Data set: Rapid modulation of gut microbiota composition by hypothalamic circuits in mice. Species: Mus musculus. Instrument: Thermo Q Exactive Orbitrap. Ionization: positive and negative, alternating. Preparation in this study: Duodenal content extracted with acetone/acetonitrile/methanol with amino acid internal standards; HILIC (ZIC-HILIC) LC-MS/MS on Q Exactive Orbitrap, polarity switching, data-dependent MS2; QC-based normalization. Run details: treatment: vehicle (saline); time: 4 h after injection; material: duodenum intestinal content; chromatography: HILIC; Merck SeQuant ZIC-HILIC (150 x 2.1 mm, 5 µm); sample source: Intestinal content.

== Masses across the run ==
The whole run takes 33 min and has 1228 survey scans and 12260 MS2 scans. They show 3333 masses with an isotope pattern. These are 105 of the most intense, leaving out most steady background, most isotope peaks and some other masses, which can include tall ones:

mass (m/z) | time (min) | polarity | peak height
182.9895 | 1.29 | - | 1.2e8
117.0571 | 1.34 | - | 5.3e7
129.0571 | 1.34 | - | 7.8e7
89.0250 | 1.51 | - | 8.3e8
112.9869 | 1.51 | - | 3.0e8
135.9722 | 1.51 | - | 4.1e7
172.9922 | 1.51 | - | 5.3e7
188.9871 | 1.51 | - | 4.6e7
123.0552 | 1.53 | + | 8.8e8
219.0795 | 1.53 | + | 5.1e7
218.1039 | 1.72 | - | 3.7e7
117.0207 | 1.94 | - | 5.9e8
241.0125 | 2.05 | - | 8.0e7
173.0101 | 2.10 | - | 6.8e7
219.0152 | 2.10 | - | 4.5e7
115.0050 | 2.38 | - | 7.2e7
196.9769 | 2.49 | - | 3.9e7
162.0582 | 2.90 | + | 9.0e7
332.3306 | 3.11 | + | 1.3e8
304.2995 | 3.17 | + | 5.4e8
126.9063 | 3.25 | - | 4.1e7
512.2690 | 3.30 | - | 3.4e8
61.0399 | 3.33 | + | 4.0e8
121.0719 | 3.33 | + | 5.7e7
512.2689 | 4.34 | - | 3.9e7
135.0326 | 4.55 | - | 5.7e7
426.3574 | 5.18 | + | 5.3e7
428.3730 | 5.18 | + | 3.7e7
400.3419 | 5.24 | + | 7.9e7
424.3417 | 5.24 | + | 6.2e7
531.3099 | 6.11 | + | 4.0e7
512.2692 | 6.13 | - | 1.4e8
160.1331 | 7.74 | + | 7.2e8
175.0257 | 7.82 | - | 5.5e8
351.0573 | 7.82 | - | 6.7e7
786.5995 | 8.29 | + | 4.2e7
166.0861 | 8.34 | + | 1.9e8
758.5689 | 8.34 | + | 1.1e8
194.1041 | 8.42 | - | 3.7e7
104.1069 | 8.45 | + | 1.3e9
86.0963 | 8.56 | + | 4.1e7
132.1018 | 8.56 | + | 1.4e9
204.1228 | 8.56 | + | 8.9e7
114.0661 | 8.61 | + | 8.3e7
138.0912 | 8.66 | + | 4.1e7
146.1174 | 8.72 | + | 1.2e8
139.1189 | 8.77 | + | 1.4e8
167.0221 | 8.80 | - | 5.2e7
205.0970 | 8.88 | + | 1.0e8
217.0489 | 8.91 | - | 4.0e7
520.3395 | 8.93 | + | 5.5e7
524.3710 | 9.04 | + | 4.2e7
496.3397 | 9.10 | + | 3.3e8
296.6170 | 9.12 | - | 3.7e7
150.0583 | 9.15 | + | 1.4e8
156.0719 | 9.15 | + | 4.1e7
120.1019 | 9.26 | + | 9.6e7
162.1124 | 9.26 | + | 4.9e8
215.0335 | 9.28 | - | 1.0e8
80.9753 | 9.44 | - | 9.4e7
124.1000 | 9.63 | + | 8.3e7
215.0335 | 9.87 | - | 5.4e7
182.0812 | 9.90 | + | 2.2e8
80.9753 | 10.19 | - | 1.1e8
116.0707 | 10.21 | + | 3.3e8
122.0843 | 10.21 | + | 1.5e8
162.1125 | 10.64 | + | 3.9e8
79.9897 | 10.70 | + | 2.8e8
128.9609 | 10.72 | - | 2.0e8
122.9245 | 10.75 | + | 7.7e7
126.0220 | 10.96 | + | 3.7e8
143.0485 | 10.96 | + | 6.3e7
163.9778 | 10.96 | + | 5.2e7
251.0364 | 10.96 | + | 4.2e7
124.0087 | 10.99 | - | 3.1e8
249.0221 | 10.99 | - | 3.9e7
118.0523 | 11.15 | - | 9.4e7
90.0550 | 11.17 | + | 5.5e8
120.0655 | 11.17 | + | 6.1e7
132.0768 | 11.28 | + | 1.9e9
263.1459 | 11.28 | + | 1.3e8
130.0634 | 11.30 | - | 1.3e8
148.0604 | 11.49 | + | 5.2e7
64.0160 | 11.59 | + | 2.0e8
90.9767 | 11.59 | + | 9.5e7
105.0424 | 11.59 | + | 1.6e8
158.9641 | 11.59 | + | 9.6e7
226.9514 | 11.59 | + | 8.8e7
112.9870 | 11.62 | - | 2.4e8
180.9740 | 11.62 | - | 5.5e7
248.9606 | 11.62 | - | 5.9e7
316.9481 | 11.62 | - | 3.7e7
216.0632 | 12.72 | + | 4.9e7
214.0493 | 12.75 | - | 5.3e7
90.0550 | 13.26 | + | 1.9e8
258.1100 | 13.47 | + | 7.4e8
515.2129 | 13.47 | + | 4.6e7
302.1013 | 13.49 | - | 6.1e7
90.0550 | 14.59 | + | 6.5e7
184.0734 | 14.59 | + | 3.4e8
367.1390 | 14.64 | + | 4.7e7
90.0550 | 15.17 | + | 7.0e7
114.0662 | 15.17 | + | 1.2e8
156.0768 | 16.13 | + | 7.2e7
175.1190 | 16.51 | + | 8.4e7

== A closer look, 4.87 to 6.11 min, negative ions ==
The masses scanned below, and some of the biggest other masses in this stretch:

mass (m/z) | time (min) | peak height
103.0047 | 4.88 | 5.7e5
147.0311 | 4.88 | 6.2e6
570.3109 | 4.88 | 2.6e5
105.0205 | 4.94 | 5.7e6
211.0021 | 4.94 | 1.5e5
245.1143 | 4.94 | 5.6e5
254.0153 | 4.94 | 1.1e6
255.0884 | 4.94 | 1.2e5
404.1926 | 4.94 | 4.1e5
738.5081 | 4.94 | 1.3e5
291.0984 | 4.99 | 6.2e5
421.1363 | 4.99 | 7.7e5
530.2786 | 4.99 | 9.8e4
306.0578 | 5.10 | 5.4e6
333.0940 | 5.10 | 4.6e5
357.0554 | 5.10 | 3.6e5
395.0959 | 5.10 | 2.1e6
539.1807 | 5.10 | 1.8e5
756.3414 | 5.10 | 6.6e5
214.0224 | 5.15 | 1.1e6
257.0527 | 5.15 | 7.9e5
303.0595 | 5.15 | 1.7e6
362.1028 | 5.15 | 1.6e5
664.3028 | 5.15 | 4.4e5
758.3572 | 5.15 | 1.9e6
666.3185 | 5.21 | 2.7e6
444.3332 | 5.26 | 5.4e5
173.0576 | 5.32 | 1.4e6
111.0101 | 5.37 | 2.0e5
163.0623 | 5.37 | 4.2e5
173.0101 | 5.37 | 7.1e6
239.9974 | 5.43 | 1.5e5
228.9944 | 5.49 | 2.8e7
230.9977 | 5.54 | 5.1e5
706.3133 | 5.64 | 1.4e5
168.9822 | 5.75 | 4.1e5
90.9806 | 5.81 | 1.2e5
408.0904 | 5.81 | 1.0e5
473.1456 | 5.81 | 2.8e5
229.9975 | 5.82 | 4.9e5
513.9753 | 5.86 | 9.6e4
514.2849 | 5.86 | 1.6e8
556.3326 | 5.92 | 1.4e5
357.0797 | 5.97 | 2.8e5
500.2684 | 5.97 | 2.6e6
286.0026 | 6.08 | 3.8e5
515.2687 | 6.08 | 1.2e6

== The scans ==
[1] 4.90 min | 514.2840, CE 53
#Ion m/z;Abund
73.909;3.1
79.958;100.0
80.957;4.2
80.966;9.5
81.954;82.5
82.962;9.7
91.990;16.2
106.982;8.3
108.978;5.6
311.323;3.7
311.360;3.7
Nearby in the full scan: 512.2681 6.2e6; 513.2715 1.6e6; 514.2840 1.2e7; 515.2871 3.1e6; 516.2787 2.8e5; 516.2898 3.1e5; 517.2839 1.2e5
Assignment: Likely formula C26H45NO7S ([M-H]-, ion C26H44NO7S-). Estimated probability 0.84.
Chance of each structure for C26H45NO7S [M-H]-:
taurohyocholic acid, CC(CCC(=O)NCCS(=O)(=O)O)C1CCC2C3C(O)C(O)C4CC(O)CCC4(C)C3CCC12C: 7%
Taurocholic acid, CC(CCC(=O)NCCS(=O)(=O)O)C1CCC2C3C(O)CC4CC(O)CCC4(C)C3CC(O)C12C: 6%
CC(CCC(=O)NCCS(=O)(=O)O)C1CCC2C3(O)CCC4CC(O)CCC4(C)C3CC(O)C12C: 4%
something else: 83%
Peaks:
m/z 80.966 HO3S-

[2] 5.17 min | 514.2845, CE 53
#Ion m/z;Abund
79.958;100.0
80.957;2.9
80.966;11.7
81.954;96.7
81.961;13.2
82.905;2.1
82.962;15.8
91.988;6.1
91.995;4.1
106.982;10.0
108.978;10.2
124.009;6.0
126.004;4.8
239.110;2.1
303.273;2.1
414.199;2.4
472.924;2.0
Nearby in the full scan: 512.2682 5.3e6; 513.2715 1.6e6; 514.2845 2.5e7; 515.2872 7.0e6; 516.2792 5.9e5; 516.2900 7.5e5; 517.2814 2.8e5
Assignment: Likely Taurocholic acid, CC(CCC(=O)NCCS(=O)(=O)O)C1CCC2C3C(O)CC4CC(O)CCC4(C)C3CC(O)C12C or a close isomer (C26H45NO7S, [M-H]-). Much of the strong signal is not assigned to this ion.

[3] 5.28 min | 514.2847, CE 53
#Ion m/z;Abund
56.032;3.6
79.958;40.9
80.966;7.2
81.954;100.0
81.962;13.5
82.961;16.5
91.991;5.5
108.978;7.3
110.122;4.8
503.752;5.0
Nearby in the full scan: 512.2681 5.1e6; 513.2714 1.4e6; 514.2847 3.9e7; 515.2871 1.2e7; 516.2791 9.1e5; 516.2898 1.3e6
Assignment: Tentative composition C26H44NO7S-. Much of the strong signal is not assigned to this ion.

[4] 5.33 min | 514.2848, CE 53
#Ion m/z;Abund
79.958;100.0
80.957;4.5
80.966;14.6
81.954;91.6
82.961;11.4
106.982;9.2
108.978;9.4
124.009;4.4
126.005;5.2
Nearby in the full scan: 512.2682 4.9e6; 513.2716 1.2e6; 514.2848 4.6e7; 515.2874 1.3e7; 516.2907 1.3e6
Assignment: Likely formula C26H45NO7S ([M-H]-, ion C26H44NO7S-). Estimated probability 0.85.
Chance of each structure for C26H45NO7S [M-H]-:
taurohyocholic acid, CC(CCC(=O)NCCS(=O)(=O)O)C1CCC2C3C(O)C(O)C4CC(O)CCC4(C)C3CCC12C: 7%
Taurocholic acid, CC(CCC(=O)NCCS(=O)(=O)O)C1CCC2C3C(O)CC4CC(O)CCC4(C)C3CC(O)C12C: 6%
CC(CCC(=O)NCCS(=O)(=O)O)C1CCC2C3(O)CCC4CC(O)CCC4(C)C3CC(O)C12C: 4%
something else: 83%
Peaks:
m/z 126.005 CH4NO6-
m/z 80.966 HO3S-

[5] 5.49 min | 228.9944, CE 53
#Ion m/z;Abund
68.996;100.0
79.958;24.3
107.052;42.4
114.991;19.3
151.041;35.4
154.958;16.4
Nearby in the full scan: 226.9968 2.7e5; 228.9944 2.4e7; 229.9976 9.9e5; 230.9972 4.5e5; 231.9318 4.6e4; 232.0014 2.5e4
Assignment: The ion is C4H3F6O4-. This scan alone may not settle the call. Much of the strong signal is not assigned to this ion.

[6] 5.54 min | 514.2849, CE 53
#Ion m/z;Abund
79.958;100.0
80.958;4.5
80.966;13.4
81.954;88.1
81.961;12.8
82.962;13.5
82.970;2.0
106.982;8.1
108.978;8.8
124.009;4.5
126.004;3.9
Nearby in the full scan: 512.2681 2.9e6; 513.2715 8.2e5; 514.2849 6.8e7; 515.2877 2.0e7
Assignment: Likely Taurocholic acid, CC(CCC(=O)NCCS(=O)(=O)O)C1CCC2C3C(O)CC4CC(O)CCC4(C)C3CC(O)C12C or a close isomer (C26H45NO7S, [M-H]-). Much of the strong signal is not assigned to this ion.

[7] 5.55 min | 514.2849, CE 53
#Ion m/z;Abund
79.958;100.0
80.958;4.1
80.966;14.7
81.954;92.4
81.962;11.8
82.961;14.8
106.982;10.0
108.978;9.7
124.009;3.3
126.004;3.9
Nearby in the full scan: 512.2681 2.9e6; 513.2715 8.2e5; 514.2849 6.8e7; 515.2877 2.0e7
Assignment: Likely Taurocholic acid, CC(CCC(=O)NCCS(=O)(=O)O)C1CCC2C3C(O)CC4CC(O)CCC4(C)C3CC(O)C12C or a close isomer (C26H45NO7S, [M-H]-).

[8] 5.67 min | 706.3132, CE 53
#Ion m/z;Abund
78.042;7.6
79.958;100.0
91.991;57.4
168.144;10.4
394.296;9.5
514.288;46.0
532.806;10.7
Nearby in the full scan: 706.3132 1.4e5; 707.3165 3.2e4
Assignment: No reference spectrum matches. Formula candidates: C39H46F2N3O5S- 0.30.

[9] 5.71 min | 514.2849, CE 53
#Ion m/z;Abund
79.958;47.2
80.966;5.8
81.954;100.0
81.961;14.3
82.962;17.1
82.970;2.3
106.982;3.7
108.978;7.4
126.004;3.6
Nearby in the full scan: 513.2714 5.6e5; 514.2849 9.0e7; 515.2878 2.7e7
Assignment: Tentative composition C26H44NO7S-. Much of the strong signal is not assigned to this ion.

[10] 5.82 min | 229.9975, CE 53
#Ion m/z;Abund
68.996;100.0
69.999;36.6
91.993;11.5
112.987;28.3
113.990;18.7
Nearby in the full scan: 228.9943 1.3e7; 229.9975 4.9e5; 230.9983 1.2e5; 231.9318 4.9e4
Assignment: The ion is C4H3F6O4-. What was isolated is the M+1 isotope of that ion. Estimated probability 0.90.

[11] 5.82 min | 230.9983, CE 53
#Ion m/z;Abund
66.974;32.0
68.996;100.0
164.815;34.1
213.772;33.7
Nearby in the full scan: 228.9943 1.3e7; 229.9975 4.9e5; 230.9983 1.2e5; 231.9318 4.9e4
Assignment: Reads as inorganic or metal-containing ion. Estimated probability 0.65.

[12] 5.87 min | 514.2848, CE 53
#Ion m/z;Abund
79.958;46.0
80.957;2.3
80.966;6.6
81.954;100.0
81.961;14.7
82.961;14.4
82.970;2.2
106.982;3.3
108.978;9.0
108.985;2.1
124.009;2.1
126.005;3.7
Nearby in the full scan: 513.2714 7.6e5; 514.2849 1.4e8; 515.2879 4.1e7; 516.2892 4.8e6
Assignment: Tentative composition C26H44NO7S-. Much of the strong signal is not assigned to this ion.

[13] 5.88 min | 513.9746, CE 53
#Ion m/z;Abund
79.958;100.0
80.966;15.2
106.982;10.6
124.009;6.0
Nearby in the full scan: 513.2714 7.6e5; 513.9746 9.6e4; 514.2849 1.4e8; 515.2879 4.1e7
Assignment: Reads as inorganic or metal-containing ion. Estimated probability 0.80. The spectrum may be mixed.

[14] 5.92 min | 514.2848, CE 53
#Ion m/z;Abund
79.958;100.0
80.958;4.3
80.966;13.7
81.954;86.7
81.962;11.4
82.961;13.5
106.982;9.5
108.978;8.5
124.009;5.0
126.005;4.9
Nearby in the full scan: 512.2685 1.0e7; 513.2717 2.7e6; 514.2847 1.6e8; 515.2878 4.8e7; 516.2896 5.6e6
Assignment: Likely formula C26H45NO7S ([M-H]-, ion C26H44NO7S-). Estimated probability 0.85.
Chance of each structure for C26H45NO7S [M-H]-:
taurohyocholic acid, CC(CCC(=O)NCCS(=O)(=O)O)C1CCC2C3C(O)C(O)C4CC(O)CCC4(C)C3CCC12C: 7%
Taurocholic acid, CC(CCC(=O)NCCS(=O)(=O)O)C1CCC2C3C(O)CC4CC(O)CCC4(C)C3CC(O)C12C: 6%
CC(CCC(=O)NCCS(=O)(=O)O)C1CCC2C3(O)CCC4CC(O)CCC4(C)C3CC(O)C12C: 4%
something else: 83%
Peaks:
m/z 126.005 CH4NO6-
m/z 80.966 HO3S-

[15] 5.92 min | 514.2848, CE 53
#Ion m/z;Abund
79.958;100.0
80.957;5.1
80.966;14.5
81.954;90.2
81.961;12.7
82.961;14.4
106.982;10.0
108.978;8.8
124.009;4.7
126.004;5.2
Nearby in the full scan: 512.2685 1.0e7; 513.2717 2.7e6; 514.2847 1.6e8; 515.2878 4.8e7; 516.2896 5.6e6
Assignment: Likely Taurocholic acid, CC(CCC(=O)NCCS(=O)(=O)O)C1CCC2C3C(O)CC4CC(O)CCC4(C)C3CC(O)C12C or a close isomer (C26H45NO7S, [M-H]-). Much of the strong signal is not assigned to this ion.

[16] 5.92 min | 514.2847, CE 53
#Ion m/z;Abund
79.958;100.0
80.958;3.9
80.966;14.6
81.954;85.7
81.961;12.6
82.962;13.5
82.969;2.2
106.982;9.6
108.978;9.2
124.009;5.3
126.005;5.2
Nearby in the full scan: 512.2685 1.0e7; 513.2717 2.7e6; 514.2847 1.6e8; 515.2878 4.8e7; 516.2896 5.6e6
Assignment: Likely formula C26H45NO7S ([M-H]-, ion C26H44NO7S-). Estimated probability 0.85.
Chance of each structure for C26H45NO7S [M-H]-:
taurohyocholic acid, CC(CCC(=O)NCCS(=O)(=O)O)C1CCC2C3C(O)C(O)C4CC(O)CCC4(C)C3CCC12C: 7%
Taurocholic acid, CC(CCC(=O)NCCS(=O)(=O)O)C1CCC2C3C(O)CC4CC(O)CCC4(C)C3CC(O)C12C: 6%
CC(CCC(=O)NCCS(=O)(=O)O)C1CCC2C3(O)CCC4CC(O)CCC4(C)C3CC(O)C12C: 4%
something else: 83%
Peaks:
m/z 126.005 CH4NO6-
m/z 80.966 HO3S-

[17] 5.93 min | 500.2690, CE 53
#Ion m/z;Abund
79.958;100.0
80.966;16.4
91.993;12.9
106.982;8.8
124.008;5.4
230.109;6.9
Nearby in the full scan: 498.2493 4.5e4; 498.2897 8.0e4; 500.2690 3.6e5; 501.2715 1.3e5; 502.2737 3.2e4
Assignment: Likely CC(CC(=O)NCCS(=O)(=O)O)C1CCC2C3C(O)CC4CC(O)CCC4(C)C3CC(O)C12C or a close isomer (C25H43NO7S, [M-H]-). Estimated probability 0.84.
Chance of each structure for C25H43NO7S [M-H]-:
CC(CC(=O)NCCS(=O)(=O)O)C1CCC2C3C(O)CC4CC(O)CCC4(C)C3CC(O)C12C: 16%
CC(CC(=O)NCCS(=O)(=O)O)C1CCC2C3C(O)C(O)C4CC(O)CCC4(C)C3CCC12C (in silico): 4%
CC12CCC(O)CC1CC(O)C1C2CC(O)C2(C)C(CCCC(=O)NCCS(=O)(=O)O)CCC12: 3%
something else: 77%
Peaks:
m/z 124.008 C2H6NO3S-
m/z 80.966 HO3S-

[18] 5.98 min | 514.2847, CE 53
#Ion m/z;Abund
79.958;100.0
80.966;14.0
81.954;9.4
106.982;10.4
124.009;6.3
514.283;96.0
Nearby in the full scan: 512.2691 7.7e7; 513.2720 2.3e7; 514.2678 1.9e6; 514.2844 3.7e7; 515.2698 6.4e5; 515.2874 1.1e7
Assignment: Likely formula C26H45NO7S ([M-H]-, ion C26H44NO7S-). Estimated probability 0.83.
Chance of each structure for C26H45NO7S [M-H]-:
taurohyocholic acid, CC(CCC(=O)NCCS(=O)(=O)O)C1CCC2C3C(O)C(O)C4CC(O)CCC4(C)C3CCC12C: 7%
Taurocholic acid, CC(CCC(=O)NCCS(=O)(=O)O)C1CCC2C3C(O)CC4CC(O)CCC4(C)C3CC(O)C12C: 6%
CC(CCC(=O)NCCS(=O)(=O)O)C1CCC2C3(O)CCC4CC(O)CCC4(C)C3CC(O)C12C: 4%
something else: 83%
Peaks:
m/z 514.283 C26H44NO7S- (precursor)
m/z 80.966 HO3S-

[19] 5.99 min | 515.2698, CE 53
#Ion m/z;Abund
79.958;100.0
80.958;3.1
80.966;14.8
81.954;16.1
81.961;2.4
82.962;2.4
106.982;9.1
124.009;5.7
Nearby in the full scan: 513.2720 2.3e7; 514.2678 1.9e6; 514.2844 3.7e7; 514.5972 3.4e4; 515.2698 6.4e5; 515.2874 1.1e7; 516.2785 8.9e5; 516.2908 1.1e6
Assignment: Tentative composition C26H43O8S-. Estimated probability 0.79. Likely class: Steroids and steroid derivatives. The spectrum may be mixed.
Chance of each structure for C26H44O8S [M-H]-:
CC(CCC(=O)OCCS(=O)(=O)O)C1CCC2C3C(O)CC4CC(O)CCC4(C)C3CC(O)C12C: 22%
CC(CCC(=O)OCCS(=O)(=O)O)C1CCC2C3C(O)C(O)C4CC(O)CCC4(C)C3CCC12C (in silico): 3%
something else: 75%
Peaks:
m/z 80.966 HO3S-

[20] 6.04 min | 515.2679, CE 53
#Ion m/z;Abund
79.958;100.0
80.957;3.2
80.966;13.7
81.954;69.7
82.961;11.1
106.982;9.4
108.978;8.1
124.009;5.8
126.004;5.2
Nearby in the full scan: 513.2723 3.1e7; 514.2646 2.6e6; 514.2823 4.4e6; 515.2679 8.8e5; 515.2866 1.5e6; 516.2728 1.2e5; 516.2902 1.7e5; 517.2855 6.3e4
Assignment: Tentative composition C26H43O8S-. Estimated probability 0.79. Likely class: Steroids and steroid derivatives. The spectrum may be mixed.
Chance of each structure for C26H44O8S [M-H]-:
CC(CCC(=O)OCCS(=O)(=O)O)C1CCC2C3C(O)CC4CC(O)CCC4(C)C3CC(O)C12C: 22%
CC(CCC(=O)OCCS(=O)(=O)O)C1CCC2C3C(O)C(O)C4CC(O)CCC4(C)C3CCC12C (in silico): 3%
something else: 75%
Peaks:
m/z 80.966 HO3S-

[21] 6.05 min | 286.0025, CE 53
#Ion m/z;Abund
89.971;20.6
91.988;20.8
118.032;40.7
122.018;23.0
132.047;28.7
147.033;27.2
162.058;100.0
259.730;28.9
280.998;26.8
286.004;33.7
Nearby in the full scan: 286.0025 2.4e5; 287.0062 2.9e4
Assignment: Tentative composition C10H8NO7S-. This scan alone may not settle the call.

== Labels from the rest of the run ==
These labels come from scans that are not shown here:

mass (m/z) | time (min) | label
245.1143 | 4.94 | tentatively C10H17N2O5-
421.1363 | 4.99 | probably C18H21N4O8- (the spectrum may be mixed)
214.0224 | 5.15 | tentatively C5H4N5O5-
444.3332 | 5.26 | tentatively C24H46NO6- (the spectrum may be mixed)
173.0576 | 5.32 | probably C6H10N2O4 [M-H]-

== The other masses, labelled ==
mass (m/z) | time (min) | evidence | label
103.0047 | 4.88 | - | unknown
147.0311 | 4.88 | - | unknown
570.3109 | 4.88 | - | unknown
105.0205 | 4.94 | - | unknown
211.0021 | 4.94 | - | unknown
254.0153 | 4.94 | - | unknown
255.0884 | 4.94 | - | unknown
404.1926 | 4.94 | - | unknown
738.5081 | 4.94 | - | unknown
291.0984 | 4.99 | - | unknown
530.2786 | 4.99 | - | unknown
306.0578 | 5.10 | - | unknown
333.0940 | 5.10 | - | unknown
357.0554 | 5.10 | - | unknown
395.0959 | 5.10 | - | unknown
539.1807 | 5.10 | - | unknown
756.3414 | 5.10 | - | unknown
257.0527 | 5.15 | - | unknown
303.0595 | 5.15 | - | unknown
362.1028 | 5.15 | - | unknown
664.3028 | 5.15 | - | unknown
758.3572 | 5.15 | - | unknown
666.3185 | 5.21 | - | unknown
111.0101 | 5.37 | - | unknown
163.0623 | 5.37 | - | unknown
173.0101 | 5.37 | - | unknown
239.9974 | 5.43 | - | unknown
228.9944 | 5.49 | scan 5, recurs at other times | probably C4H3F6O4- (the spectrum may be mixed) (perhaps background, or a peak's tail)
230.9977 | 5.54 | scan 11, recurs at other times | probably an inorganic or metal-containing ion (perhaps background, or a peak's tail)
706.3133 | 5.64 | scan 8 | unknown
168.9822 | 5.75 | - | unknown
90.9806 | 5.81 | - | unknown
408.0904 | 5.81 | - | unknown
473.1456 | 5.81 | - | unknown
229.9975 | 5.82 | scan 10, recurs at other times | perhaps an isotope peak of C4H3F6O4- (perhaps background, or a peak's tail)
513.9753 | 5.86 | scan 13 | probably an inorganic or metal-containing ion
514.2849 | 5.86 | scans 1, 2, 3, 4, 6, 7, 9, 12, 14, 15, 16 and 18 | likely Taurocholic acid or an isomer, C26H45NO7S [M-H]- (the spectrum may be mixed)
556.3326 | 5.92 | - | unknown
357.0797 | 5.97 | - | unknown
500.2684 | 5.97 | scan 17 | likely CC(CC(=O)NCCS(=O)(=O)O)C1CCC2C3C(O)CC4CC(O)CCC4(C)C3CC(O)C12C or an isomer, C25H43NO7S [M-H]-
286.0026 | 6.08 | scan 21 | tentatively C10H8NO7S-
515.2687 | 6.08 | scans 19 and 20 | tentatively C26H43O8S- (the spectrum may be mixed)